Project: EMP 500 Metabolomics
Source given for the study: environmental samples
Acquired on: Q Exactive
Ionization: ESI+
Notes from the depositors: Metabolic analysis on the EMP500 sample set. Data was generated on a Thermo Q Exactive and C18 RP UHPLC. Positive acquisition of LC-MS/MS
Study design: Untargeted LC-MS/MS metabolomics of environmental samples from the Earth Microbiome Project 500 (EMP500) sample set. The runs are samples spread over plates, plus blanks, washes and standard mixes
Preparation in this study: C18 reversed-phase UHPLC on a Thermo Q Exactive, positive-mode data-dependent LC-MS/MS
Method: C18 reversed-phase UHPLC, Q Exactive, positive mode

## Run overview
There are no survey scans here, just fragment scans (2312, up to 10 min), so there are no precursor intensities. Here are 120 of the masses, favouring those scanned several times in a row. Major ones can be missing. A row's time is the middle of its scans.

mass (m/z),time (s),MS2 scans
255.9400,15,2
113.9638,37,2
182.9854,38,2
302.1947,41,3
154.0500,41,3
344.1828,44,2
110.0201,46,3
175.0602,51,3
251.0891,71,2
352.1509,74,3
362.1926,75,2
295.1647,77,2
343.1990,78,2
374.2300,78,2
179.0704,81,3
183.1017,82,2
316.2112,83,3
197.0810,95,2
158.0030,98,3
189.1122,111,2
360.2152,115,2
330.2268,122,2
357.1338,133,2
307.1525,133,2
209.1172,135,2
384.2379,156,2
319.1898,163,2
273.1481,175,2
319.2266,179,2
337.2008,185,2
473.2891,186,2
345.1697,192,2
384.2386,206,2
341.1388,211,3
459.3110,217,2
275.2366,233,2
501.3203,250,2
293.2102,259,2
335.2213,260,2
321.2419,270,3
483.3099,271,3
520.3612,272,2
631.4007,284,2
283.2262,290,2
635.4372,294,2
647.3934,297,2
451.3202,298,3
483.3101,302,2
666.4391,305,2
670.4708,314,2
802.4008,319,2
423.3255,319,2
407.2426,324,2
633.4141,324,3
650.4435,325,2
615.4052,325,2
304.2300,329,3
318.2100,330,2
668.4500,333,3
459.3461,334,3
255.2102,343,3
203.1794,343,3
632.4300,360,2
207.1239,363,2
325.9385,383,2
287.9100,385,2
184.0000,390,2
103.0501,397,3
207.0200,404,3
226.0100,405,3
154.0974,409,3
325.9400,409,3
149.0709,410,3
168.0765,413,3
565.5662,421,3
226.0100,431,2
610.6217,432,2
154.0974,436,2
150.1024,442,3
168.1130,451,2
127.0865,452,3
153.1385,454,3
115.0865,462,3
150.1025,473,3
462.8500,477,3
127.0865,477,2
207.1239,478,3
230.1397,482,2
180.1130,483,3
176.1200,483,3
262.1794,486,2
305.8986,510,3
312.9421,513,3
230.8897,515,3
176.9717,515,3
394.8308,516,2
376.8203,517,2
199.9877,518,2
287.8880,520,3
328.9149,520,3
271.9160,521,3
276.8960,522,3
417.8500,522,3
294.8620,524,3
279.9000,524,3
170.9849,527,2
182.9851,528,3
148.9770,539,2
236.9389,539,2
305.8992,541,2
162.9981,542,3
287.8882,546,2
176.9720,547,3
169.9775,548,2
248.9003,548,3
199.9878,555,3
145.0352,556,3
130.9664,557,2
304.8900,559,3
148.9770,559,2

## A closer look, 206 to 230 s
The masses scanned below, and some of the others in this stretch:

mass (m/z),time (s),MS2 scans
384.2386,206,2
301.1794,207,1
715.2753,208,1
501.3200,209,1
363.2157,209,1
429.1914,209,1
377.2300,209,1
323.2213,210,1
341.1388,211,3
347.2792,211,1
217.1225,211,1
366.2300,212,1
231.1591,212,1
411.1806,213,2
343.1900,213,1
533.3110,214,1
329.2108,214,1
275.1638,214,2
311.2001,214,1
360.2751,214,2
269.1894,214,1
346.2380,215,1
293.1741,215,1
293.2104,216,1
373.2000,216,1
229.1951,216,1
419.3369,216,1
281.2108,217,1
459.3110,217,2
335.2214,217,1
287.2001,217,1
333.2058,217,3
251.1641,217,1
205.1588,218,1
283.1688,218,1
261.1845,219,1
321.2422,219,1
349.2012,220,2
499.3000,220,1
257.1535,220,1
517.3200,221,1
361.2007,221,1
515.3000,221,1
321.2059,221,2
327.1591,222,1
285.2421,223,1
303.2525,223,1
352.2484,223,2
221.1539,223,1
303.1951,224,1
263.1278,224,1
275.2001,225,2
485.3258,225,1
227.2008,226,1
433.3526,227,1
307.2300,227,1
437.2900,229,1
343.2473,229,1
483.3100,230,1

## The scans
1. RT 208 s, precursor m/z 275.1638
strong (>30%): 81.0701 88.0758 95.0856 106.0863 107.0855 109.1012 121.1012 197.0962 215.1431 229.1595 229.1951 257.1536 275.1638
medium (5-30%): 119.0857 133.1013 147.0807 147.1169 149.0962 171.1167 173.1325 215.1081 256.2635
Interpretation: Mass differences fit H2O to 257.1536, CH2O2 to 229.1595, C2H4O2 to 215.1431. Small ions: 173.1325 C13H17+, 171.1167 C13H15+, 149.0962 C10H13O+, 119.0857 C9H11+, 109.1012 C8H13+, 107.0855 C8H11+, 95.0856 C7H11+, 88.0758 C4H10NO+, 81.0701 C6H9+. Formula: undetermined. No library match.

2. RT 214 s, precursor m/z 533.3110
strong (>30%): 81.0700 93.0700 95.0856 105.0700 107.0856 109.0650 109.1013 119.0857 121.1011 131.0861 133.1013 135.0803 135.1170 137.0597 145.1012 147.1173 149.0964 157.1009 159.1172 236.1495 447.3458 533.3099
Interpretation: Tentative composition C30H45O8+. (p = 0.82).
Fragment ions: 533.3099 C30H45O8+ precursor | 157.1009 C12H13+ | 149.0964 C10H13O+ | 137.0597 C8H9O2+ | 135.1170 C10H15+ | 135.0803 C9H11O+ | 119.0857 C9H11+ | 109.1013 C8H13+ | 109.0650 C7H9O+ | 107.0856 C8H11+ | 105.0700 C8H9+ | 95.0856 C7H11+ | 93.0700 C7H9+ | 81.0700 C6H9+

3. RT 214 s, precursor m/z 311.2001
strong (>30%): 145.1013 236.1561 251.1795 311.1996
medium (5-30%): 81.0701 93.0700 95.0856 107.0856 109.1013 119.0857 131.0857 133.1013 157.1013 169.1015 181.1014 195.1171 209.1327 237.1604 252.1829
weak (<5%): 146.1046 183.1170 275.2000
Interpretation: The ion is C21H27O2+. (p = 1.00).
Ranked candidates: Methyl 7,15-dihydroxydehydroabietate, COC(=O)C1(C)CCCC2(C)c3ccc(C(C)(C)O)cc3C(O)CC12 as [M+H-2H2O]+ 20% | COC(=O)C1(C)CCCC2(C)C1=CC(O)c1cc(C(C)C)ccc12 as [M+H-H2O]+ 17% | other 63%
Fragment ions: 311.1996 C21H27O2+ precursor | 251.1795 C19H23+ | 236.1561 C18H20+• | 209.1327 C16H17+ | 195.1171 C15H15+ | 183.1170 C14H15+ | 181.1014 C14H13+ | 169.1015 C13H13+ | 157.1013 C12H13+ | 119.0857 C9H11+ | 109.1013 C8H13+ | 107.0856 C8H11+ | 95.0856 C7H11+ | 93.0700 C7H9+ | 81.0701 C6H9+

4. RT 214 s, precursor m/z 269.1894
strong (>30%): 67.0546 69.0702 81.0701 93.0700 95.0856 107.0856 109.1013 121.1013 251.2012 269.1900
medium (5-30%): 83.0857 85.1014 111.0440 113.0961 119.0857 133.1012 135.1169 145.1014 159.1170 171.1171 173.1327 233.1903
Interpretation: The ion is C19H25O+. (p = 1.00).
Fragment ions: 269.1900 C19H25O+ precursor | 173.1327 C13H17+ | 171.1171 C13H15+ | 135.1169 C10H15+ | 119.0857 C9H11+ | 113.0961 C7H13O+ | 109.1013 C8H13+ | 107.0856 C8H11+ | 95.0856 C7H11+ | 93.0700 C7H9+ | 85.1014 C6H13+ | 83.0857 C6H11+ | 81.0701 C6H9+ | 69.0702 C5H9+ | 67.0546 C5H7+

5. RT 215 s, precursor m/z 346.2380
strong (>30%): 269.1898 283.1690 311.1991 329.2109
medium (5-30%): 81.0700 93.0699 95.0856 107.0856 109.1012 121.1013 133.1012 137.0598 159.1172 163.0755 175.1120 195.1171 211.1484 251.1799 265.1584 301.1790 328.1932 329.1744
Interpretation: The ion is C21H32NO3+. (p = 0.96).
Fragment ions: 329.2109 C21H29O3+ | 311.1991 C21H27O2+ | 301.1790 C19H25O3+ | 283.1690 C19H23O2+ | 269.1898 C19H25O+ | 265.1584 C19H21O+ | 251.1799 C19H23+ | 211.1484 C16H19+ | 175.1120 C12H15O+ | 163.0755 C10H11O2+ | 137.0598 C8H9O2+ | 109.1012 C8H13+ | 107.0856 C8H11+ | 95.0856 C7H11+ | 93.0699 C7H9+ | 81.0700 C6H9+

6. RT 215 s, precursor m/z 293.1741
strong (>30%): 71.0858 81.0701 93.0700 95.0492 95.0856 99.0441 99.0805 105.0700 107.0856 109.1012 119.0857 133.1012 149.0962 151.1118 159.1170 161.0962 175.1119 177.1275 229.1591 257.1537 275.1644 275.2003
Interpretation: The ion is C17H25O4+. (p = 1.00).
Fragment ions: 275.1644 C17H23O3+ | 257.1537 C17H21O2+ | 229.1591 C16H21O+ | 177.1275 C12H17O+ | 175.1119 C12H15O+ | 161.0962 C11H13O+ | 151.1118 C10H15O+ | 149.0962 C10H13O+ | 119.0857 C9H11+ | 109.1012 C8H13+ | 107.0856 C8H11+ | 105.0700 C8H9+ | 99.0805 C6H11O+ | 99.0441 C5H7O2+ | 95.0856 C7H11+ | 95.0492 C6H7O+ | 93.0700 C7H9+ | 81.0701 C6H9+ | 71.0858 C5H11+

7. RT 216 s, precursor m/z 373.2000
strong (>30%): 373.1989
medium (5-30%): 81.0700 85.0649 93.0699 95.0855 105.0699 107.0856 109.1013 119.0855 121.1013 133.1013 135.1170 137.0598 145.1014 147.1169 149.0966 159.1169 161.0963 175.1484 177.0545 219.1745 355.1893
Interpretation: Tentative composition C22H29O5+. (p = 0.82).
Fragment ions: 373.1989 C22H29O5+ precursor | 355.1893 C22H27O4+ | 219.1745 C15H23O+ | 177.0545 C10H9O3+ | 175.1484 C13H19+ | 161.0963 C11H13O+ | 149.0966 C10H13O+ | 137.0598 C8H9O2+ | 135.1170 C10H15+ | 119.0855 C9H11+ | 109.1013 C8H13+ | 107.0856 C8H11+ | 105.0699 C8H9+ | 95.0855 C7H11+ | 93.0699 C7H9+ | 85.0649 C5H9O+ | 81.0700 C6H9+

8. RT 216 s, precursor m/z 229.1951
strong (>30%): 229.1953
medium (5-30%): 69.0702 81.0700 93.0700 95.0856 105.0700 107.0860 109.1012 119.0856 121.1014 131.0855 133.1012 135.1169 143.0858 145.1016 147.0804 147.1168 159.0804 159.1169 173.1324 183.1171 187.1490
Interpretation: Mass differences fit C3H6 to 187.1490, C4H8 to 173.1324. Small ions: 173.1324 C13H17+, 143.0858 C11H11+, 135.1169 C10H15+, 119.0856 C9H11+, 109.1012 C8H13+, 107.0860 C8H11+, 105.0700 C8H9+, 95.0856 C7H11+, 93.0700 C7H9+, 81.0700 C6H9+, 69.0702 C5H9+. Formula: undetermined. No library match.

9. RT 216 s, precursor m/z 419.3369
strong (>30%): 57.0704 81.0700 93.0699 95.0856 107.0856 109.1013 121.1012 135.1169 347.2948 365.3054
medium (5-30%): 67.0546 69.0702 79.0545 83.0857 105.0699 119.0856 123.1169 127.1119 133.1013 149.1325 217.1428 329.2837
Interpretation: Tentative composition C23H47O6+. Another ion of the same compound would help confirm this. (p = 0.73).
Fragment ions: 365.3054 C23H41O3+ | 347.2948 C23H39O2+ | 329.2837 C23H37O+ | 217.1428 C11H21O4+ | 149.1325 C11H17+ | 135.1169 C10H15+ | 127.1119 C8H15O+ | 123.1169 C9H15+ | 119.0856 C9H11+ | 109.1013 C8H13+ | 107.0856 C8H11+ | 105.0699 C8H9+ | 95.0856 C7H11+ | 93.0699 C7H9+ | 83.0857 C6H11+ | 81.0700 C6H9+ | 79.0545 C6H7+ | 69.0702 C5H9+ | 67.0546 C5H7+ | 57.0704 C4H9+

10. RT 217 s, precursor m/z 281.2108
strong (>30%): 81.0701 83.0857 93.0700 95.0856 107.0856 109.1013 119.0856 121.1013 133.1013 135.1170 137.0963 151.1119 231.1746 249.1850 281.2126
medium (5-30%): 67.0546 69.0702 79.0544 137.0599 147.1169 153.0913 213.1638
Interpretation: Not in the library, but it fragments like FA 18:3;O offset by -14.0157 = -CH2. Likely C17H28O3, observed as [M+H]+. The link is tentative.
Fragment ions: 281.2126 C17H29O3+ precursor | 151.1119 C10H15O+ | 137.0963 C9H13O+ | 135.1170 C10H15+ | 119.0856 C9H11+ | 109.1013 C8H13+ | 107.0856 C8H11+ | 95.0856 C7H11+ | 93.0700 C7H9+ | 83.0857 C6H11+ | 81.0701 C6H9+ | 79.0544 C6H7+ | 69.0702 C5H9+ | 67.0546 C5H7+

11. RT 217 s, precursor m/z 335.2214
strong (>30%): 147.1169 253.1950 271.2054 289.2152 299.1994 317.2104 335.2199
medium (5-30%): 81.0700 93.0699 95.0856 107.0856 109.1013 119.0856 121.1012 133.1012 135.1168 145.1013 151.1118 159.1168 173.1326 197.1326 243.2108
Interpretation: Ion C20H31O4+, likely [M+H]+ of C20H30O4; structure open. (p = 0.91).
Ranked candidates for C20H30O4 [M+H]+: Agathic acid, C=C1CCC2C(C)(C(=O)O)CCCC2(C)C1CCC(C)=CC(=O)O 17% | C=CC1(C)CC(O)C2(CCC3C(C)(C(=O)O)CCCC3(C)C2=O)C1 11% | CC1(C(=O)O)CCCC2(C)C3CCC4CC3(CCC12)CC4C(=O)O 7% | other 65%
Fragment ions: 335.2199 C20H31O4+ precursor | 317.2104 C20H29O3+ | 299.1994 C20H27O2+ | 289.2152 C19H29O2+ | 271.2054 C19H27O+ | 253.1950 C19H25+ | 243.2108 C18H27+ | 173.1326 C13H17+ | 151.1118 C10H15O+ | 135.1168 C10H15+ | 119.0856 C9H11+ | 109.1013 C8H13+ | 107.0856 C8H11+ | 95.0856 C7H11+ | 93.0699 C7H9+ | 81.0700 C6H9+

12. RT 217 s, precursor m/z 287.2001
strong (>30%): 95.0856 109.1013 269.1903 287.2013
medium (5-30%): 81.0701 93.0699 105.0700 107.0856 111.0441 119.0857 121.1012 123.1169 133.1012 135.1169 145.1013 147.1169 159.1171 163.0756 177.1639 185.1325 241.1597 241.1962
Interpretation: The ion is C19H27O2+. (p = 1.00).
Fragment ions: 287.2013 C19H27O2+ precursor | 269.1903 C19H25O+ | 241.1962 C18H25+ | 241.1597 C17H21O+ | 185.1325 C14H17+ | 177.1639 C13H21+ | 163.0756 C10H11O2+ | 135.1169 C10H15+ | 123.1169 C9H15+ | 119.0857 C9H11+ | 111.0441 C6H7O2+ | 109.1013 C8H13+ | 107.0856 C8H11+ | 105.0700 C8H9+ | 95.0856 C7H11+ | 93.0699 C7H9+ | 81.0701 C6H9+

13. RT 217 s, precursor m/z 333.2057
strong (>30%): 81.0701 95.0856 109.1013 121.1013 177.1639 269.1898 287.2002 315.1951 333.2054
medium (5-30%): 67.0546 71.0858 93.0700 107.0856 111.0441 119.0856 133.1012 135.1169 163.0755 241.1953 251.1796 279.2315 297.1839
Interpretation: The ion is C20H29O4+. (p = 1.00).
Fragment ions: 333.2054 C20H29O4+ precursor | 315.1951 C20H27O3+ | 297.1839 C20H25O2+ | 287.2002 C19H27O2+ | 269.1898 C19H25O+ | 251.1796 C19H23+ | 241.1953 C18H25+ | 177.1639 C13H21+ | 163.0755 C10H11O2+ | 135.1169 C10H15+ | 119.0856 C9H11+ | 111.0441 C6H7O2+ | 109.1013 C8H13+ | 107.0856 C8H11+ | 95.0856 C7H11+ | 93.0700 C7H9+ | 81.0701 C6H9+ | 71.0858 C5H11+ | 67.0546 C5H7+

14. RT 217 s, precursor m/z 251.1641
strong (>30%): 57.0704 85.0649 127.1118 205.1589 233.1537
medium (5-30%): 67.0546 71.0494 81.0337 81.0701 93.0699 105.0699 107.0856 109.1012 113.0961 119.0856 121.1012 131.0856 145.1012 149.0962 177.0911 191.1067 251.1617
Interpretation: Ion C15H23O3+, likely [M+H]+ of C15H22O3; structure open. (p = 0.85).
Fragment ions: 251.1617 C15H23O3+ precursor | 233.1537 C15H21O2+ | 205.1589 C14H21O+ | 191.1067 C12H15O2+ | 177.0911 C11H13O2+ | 149.0962 C10H13O+ | 127.1118 C8H15O+ | 119.0856 C9H11+ | 113.0961 C7H13O+ | 109.1012 C8H13+ | 107.0856 C8H11+ | 105.0699 C8H9+ | 93.0699 C7H9+ | 85.0649 C5H9O+ | 81.0701 C6H9+ | 81.0337 C5H5O+ | 71.0494 C4H7O+ | 67.0546 C5H7+ | 57.0704 C4H9+

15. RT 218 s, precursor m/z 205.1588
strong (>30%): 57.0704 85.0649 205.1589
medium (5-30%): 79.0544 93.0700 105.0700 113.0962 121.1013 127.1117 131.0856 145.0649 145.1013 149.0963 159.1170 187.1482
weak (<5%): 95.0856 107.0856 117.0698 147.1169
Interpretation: The ion is C14H21O+. (p = 1.00).
Fragment ions: 205.1589 C14H21O+ precursor | 187.1482 C14H19+ | 149.0963 C10H13O+ | 127.1117 C8H15O+ | 117.0698 C9H9+ | 113.0962 C7H13O+ | 107.0856 C8H11+ | 105.0700 C8H9+ | 95.0856 C7H11+ | 93.0700 C7H9+ | 85.0649 C5H9O+ | 79.0544 C6H7+ | 57.0704 C4H9+

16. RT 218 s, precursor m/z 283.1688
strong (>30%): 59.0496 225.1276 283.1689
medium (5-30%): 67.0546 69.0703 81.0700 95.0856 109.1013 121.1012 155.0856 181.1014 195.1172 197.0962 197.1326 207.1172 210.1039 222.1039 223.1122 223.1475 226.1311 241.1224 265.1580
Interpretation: The ion is C19H23O2+. (p = 1.00).
Fragment ions: 283.1689 C19H23O2+ precursor | 265.1580 C19H21O+ | 241.1224 C16H17O2+ | 225.1276 C16H17O+ | 223.1475 C17H19+ | 223.1122 C16H15O+ | 207.1172 C16H15+ | 197.1326 C15H17+ | 197.0962 C14H13O+ | 195.1172 C15H15+ | 181.1014 C14H13+ | 155.0856 C12H11+ | 109.1013 C8H13+ | 95.0856 C7H11+ | 81.0700 C6H9+ | 69.0703 C5H9+ | 67.0546 C5H7+ | 59.0496 C3H7O+

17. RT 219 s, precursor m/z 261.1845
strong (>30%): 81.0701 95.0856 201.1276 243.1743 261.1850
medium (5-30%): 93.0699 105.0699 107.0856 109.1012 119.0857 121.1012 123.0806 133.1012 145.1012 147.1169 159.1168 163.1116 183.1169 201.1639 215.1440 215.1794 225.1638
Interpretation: The ion is C17H25O2+. (p = 1.00).
Fragment ions: 261.1850 C17H25O2+ precursor | 243.1743 C17H23O+ | 225.1638 C17H21+ | 215.1794 C16H23+ | 215.1440 C15H19O+ | 201.1639 C15H21+ | 201.1276 C14H17O+ | 183.1169 C14H15+ | 163.1116 C11H15O+ | 123.0806 C8H11O+ | 119.0857 C9H11+ | 109.1012 C8H13+ | 107.0856 C8H11+ | 105.0699 C8H9+ | 95.0856 C7H11+ | 93.0699 C7H9+ | 81.0701 C6H9+

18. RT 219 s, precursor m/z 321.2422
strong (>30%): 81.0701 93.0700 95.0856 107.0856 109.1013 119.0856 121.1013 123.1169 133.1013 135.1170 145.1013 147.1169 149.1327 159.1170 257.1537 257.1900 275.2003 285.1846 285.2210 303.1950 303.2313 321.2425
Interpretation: Ion C20H33O3+, likely [M+H]+ of C20H32O3; structure open. (p = 0.81). Class: Prenol lipids.
Fragment ions: 321.2425 C20H33O3+ precursor | 303.2313 C20H31O2+ | 285.2210 C20H29O+ | 275.2003 C18H27O2+ | 257.1900 C18H25O+ | 149.1327 C11H17+ | 135.1170 C10H15+ | 123.1169 C9H15+ | 119.0856 C9H11+ | 109.1013 C8H13+ | 107.0856 C8H11+ | 95.0856 C7H11+ | 93.0700 C7H9+ | 81.0701 C6H9+

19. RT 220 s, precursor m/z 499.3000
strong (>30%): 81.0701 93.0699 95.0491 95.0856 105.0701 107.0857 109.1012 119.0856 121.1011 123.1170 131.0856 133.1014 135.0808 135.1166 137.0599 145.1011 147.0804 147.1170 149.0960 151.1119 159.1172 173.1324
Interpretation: Tentative composition C28H44NaO6+. Another ion of the same compound would help confirm this. (p = 0.77).
Fragment ions: 173.1324 C13H17+ | 151.1119 C10H15O+ | 149.0960 C10H13O+ | 147.0804 C10H11O+ | 137.0599 C8H9O2+ | 135.1166 C10H15+ | 135.0808 C9H11O+ | 123.1170 C9H15+ | 119.0856 C9H11+ | 109.1012 C8H13+ | 107.0857 C8H11+ | 105.0701 C8H9+ | 95.0856 C7H11+ | 95.0491 C6H7O+ | 93.0699 C7H9+ | 81.0701 C6H9+

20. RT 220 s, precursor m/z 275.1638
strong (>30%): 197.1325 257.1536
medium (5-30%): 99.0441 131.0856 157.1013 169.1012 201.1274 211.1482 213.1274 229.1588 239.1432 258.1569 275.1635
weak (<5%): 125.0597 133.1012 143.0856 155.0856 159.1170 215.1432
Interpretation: The ion is C17H23O3+. (p = 1.00).
Fragment ions: 275.1635 C17H23O3+ precursor | 257.1536 C17H21O2+ | 239.1432 C17H19O+ | 229.1588 C16H21O+ | 215.1432 C15H19O+ | 213.1274 C15H17O+ | 211.1482 C16H19+ | 201.1274 C14H17O+ | 197.1325 C15H17+ | 169.1012 C13H13+ | 157.1013 C12H13+ | 155.0856 C12H11+ | 143.0856 C11H11+ | 125.0597 C7H9O2+ | 99.0441 C5H7O2+

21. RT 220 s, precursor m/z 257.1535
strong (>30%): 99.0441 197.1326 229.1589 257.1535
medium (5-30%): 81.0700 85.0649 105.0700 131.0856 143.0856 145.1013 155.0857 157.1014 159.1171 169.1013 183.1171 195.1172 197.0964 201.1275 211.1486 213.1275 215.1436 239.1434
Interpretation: The ion is C17H21O2+. (p = 1.00).
Fragment ions: 257.1535 C17H21O2+ precursor | 239.1434 C17H19O+ | 229.1589 C16H21O+ | 215.1436 C15H19O+ | 213.1275 C15H17O+ | 211.1486 C16H19+ | 201.1275 C14H17O+ | 197.1326 C15H17+ | 197.0964 C14H13O+ | 195.1172 C15H15+ | 183.1171 C14H15+ | 169.1013 C13H13+ | 157.1014 C12H13+ | 155.0857 C12H11+ | 143.0856 C11H11+ | 105.0700 C8H9+ | 99.0441 C5H7O2+ | 85.0649 C5H9O+ | 81.0700 C6H9+

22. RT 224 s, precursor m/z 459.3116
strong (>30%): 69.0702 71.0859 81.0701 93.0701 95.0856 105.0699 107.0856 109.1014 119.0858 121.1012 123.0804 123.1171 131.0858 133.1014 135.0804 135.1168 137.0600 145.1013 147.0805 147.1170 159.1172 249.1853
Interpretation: The ion is C28H43O5+. (p = 0.93).
Fragment ions: 249.1853 C16H25O2+ | 147.0805 C10H11O+ | 137.0600 C8H9O2+ | 135.1168 C10H15+ | 135.0804 C9H11O+ | 123.1171 C9H15+ | 123.0804 C8H11O+ | 119.0858 C9H11+ | 109.1014 C8H13+ | 107.0856 C8H11+ | 105.0699 C8H9+ | 95.0856 C7H11+ | 93.0701 C7H9+ | 81.0701 C6H9+ | 71.0859 C5H11+ | 69.0702 C5H9+

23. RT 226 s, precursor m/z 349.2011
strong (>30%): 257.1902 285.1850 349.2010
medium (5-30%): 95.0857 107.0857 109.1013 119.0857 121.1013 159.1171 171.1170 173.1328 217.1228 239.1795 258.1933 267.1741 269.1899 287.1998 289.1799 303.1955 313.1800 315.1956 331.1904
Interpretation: Ion C20H29O5+, likely [M+H]+ of C20H28O5; structure open. (p = 0.88).
Ranked candidates for C20H28O5 [M+H]+: Gibberellin A53, C=C1CC23CC1(O)CCC2C1(C)CCCC(C)(C(=O)O)C1C3C(=O)O 19% | C=C1CC23CC1CCC2C1(CO)CCCC(C)(C(=O)O)C1C3C(=O)O 9% | C=C1CC23CCC1(O)CC2C1(C)CCCC(C)(C(=O)O)C1C3C(=O)O 4% | Gibberellin A14, C=C1CC23CC1CCC2C1(C)CCC(O)C(C)(C(=O)O)C1C3C(=O)O 4% | C=C1CC23CC1CCC2C1(C)CCCC(C)(C(=O)O)C1(O)C3C(=O)O 4% | other 60%
Fragment ions: 349.2010 C20H29O5+ precursor | 331.1904 C20H27O4+ | 313.1800 C20H25O3+ | 303.1955 C19H27O3+ | 289.1799 C18H25O3+ | 287.1998 C19H27O2+ | 285.1850 C19H25O2+ | 269.1899 C19H25O+ | 267.1741 C19H23O+ | 257.1902 C18H25O+ | 239.1795 C18H23+ | 217.1228 C14H17O2+ | 173.1328 C13H17+ | 171.1170 C13H15+ | 119.0857 C9H11+ | 109.1013 C8H13+ | 107.0857 C8H11+ | 95.0857 C7H11+

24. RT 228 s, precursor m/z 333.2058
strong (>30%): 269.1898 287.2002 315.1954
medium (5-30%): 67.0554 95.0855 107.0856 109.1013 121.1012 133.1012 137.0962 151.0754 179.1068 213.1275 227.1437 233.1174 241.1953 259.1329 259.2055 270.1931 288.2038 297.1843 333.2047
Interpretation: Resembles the [M+H-H2O]+ spectrum of 12,15-dihydroxy-7-methyl-8-oxabicyclo[11.3.0]hexadeca-2,10-dien-9-one (CC1CCCC=CC2CC(O)CC2C(O)C=CC(=O)O1, m/z 263.1642); the precursor differs by +C4H6O. Ion formula C20H29O4+. Treat the relationship as a lead only.
Fragment ions: 333.2047 C20H29O4+ precursor | 315.1954 C20H27O3+ | 297.1843 C20H25O2+ | 287.2002 C19H27O2+ | 269.1898 C19H25O+ | 259.2055 C18H27O+ | 259.1329 C16H19O3+ | 233.1174 C14H17O3+ | 227.1437 C16H19O+ | 213.1275 C15H17O+ | 151.0754 C9H11O2+ | 137.0962 C9H13O+ | 109.1013 C8H13+ | 107.0856 C8H11+ | 95.0855 C7H11+

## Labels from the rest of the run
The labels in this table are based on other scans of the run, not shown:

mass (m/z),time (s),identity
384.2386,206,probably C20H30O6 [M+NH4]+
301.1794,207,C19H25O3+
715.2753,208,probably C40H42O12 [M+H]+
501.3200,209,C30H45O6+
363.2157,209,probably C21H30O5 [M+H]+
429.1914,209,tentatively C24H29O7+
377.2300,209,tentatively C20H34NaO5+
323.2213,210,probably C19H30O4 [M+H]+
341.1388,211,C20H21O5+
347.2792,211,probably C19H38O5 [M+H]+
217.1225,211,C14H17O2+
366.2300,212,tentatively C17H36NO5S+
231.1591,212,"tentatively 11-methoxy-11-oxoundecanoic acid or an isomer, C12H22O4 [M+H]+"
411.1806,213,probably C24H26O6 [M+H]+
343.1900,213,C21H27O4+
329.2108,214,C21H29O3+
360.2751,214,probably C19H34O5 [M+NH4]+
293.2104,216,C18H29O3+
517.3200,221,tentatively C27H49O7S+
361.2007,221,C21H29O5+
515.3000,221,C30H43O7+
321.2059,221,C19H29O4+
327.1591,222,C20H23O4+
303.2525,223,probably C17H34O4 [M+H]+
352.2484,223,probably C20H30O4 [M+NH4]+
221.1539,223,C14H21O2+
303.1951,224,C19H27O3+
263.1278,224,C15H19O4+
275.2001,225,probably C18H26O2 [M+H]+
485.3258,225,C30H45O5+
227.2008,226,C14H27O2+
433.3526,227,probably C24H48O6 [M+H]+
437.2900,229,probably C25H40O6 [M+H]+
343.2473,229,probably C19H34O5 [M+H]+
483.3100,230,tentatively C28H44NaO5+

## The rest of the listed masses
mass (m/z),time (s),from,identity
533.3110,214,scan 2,tentatively C30H45O8+
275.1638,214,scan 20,C17H23O3+
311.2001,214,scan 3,C21H27O2+
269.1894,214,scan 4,C19H25O+
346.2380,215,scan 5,C21H32NO3+
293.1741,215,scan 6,C17H25O4+
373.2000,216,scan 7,tentatively C22H29O5+
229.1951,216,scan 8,unknown
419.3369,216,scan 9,tentatively C23H47O6+
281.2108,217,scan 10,probably C17H28O3 [M+H]+
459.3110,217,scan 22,C28H43O5+
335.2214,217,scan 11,probably C20H30O4 [M+H]+
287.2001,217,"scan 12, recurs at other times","C19H27O2+ (perhaps background, or a peak's tail)"
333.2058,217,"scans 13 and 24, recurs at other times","C20H29O4+ (perhaps background, or a peak's tail)"
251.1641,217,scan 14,probably C15H22O3 [M+H]+
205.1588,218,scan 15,C14H21O+
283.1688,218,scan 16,C19H23O2+
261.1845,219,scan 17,C17H25O2+
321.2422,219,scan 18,probably C20H32O3 [M+H]+
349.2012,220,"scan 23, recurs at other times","probably C20H28O5 [M+H]+ (perhaps background, or a peak's tail)"
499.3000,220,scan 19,tentatively C28H44NaO6+
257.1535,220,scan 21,C17H21O2+
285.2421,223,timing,probably [M+H-H2O]+ of the molecule that gives 303.2525 (C17H34O4)
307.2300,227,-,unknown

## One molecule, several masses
- At 223 s, 2 masses probably come from one molecule, C17H34O4: 303.2525 [M+H]+ and 285.2421 [M+H-H2O]+.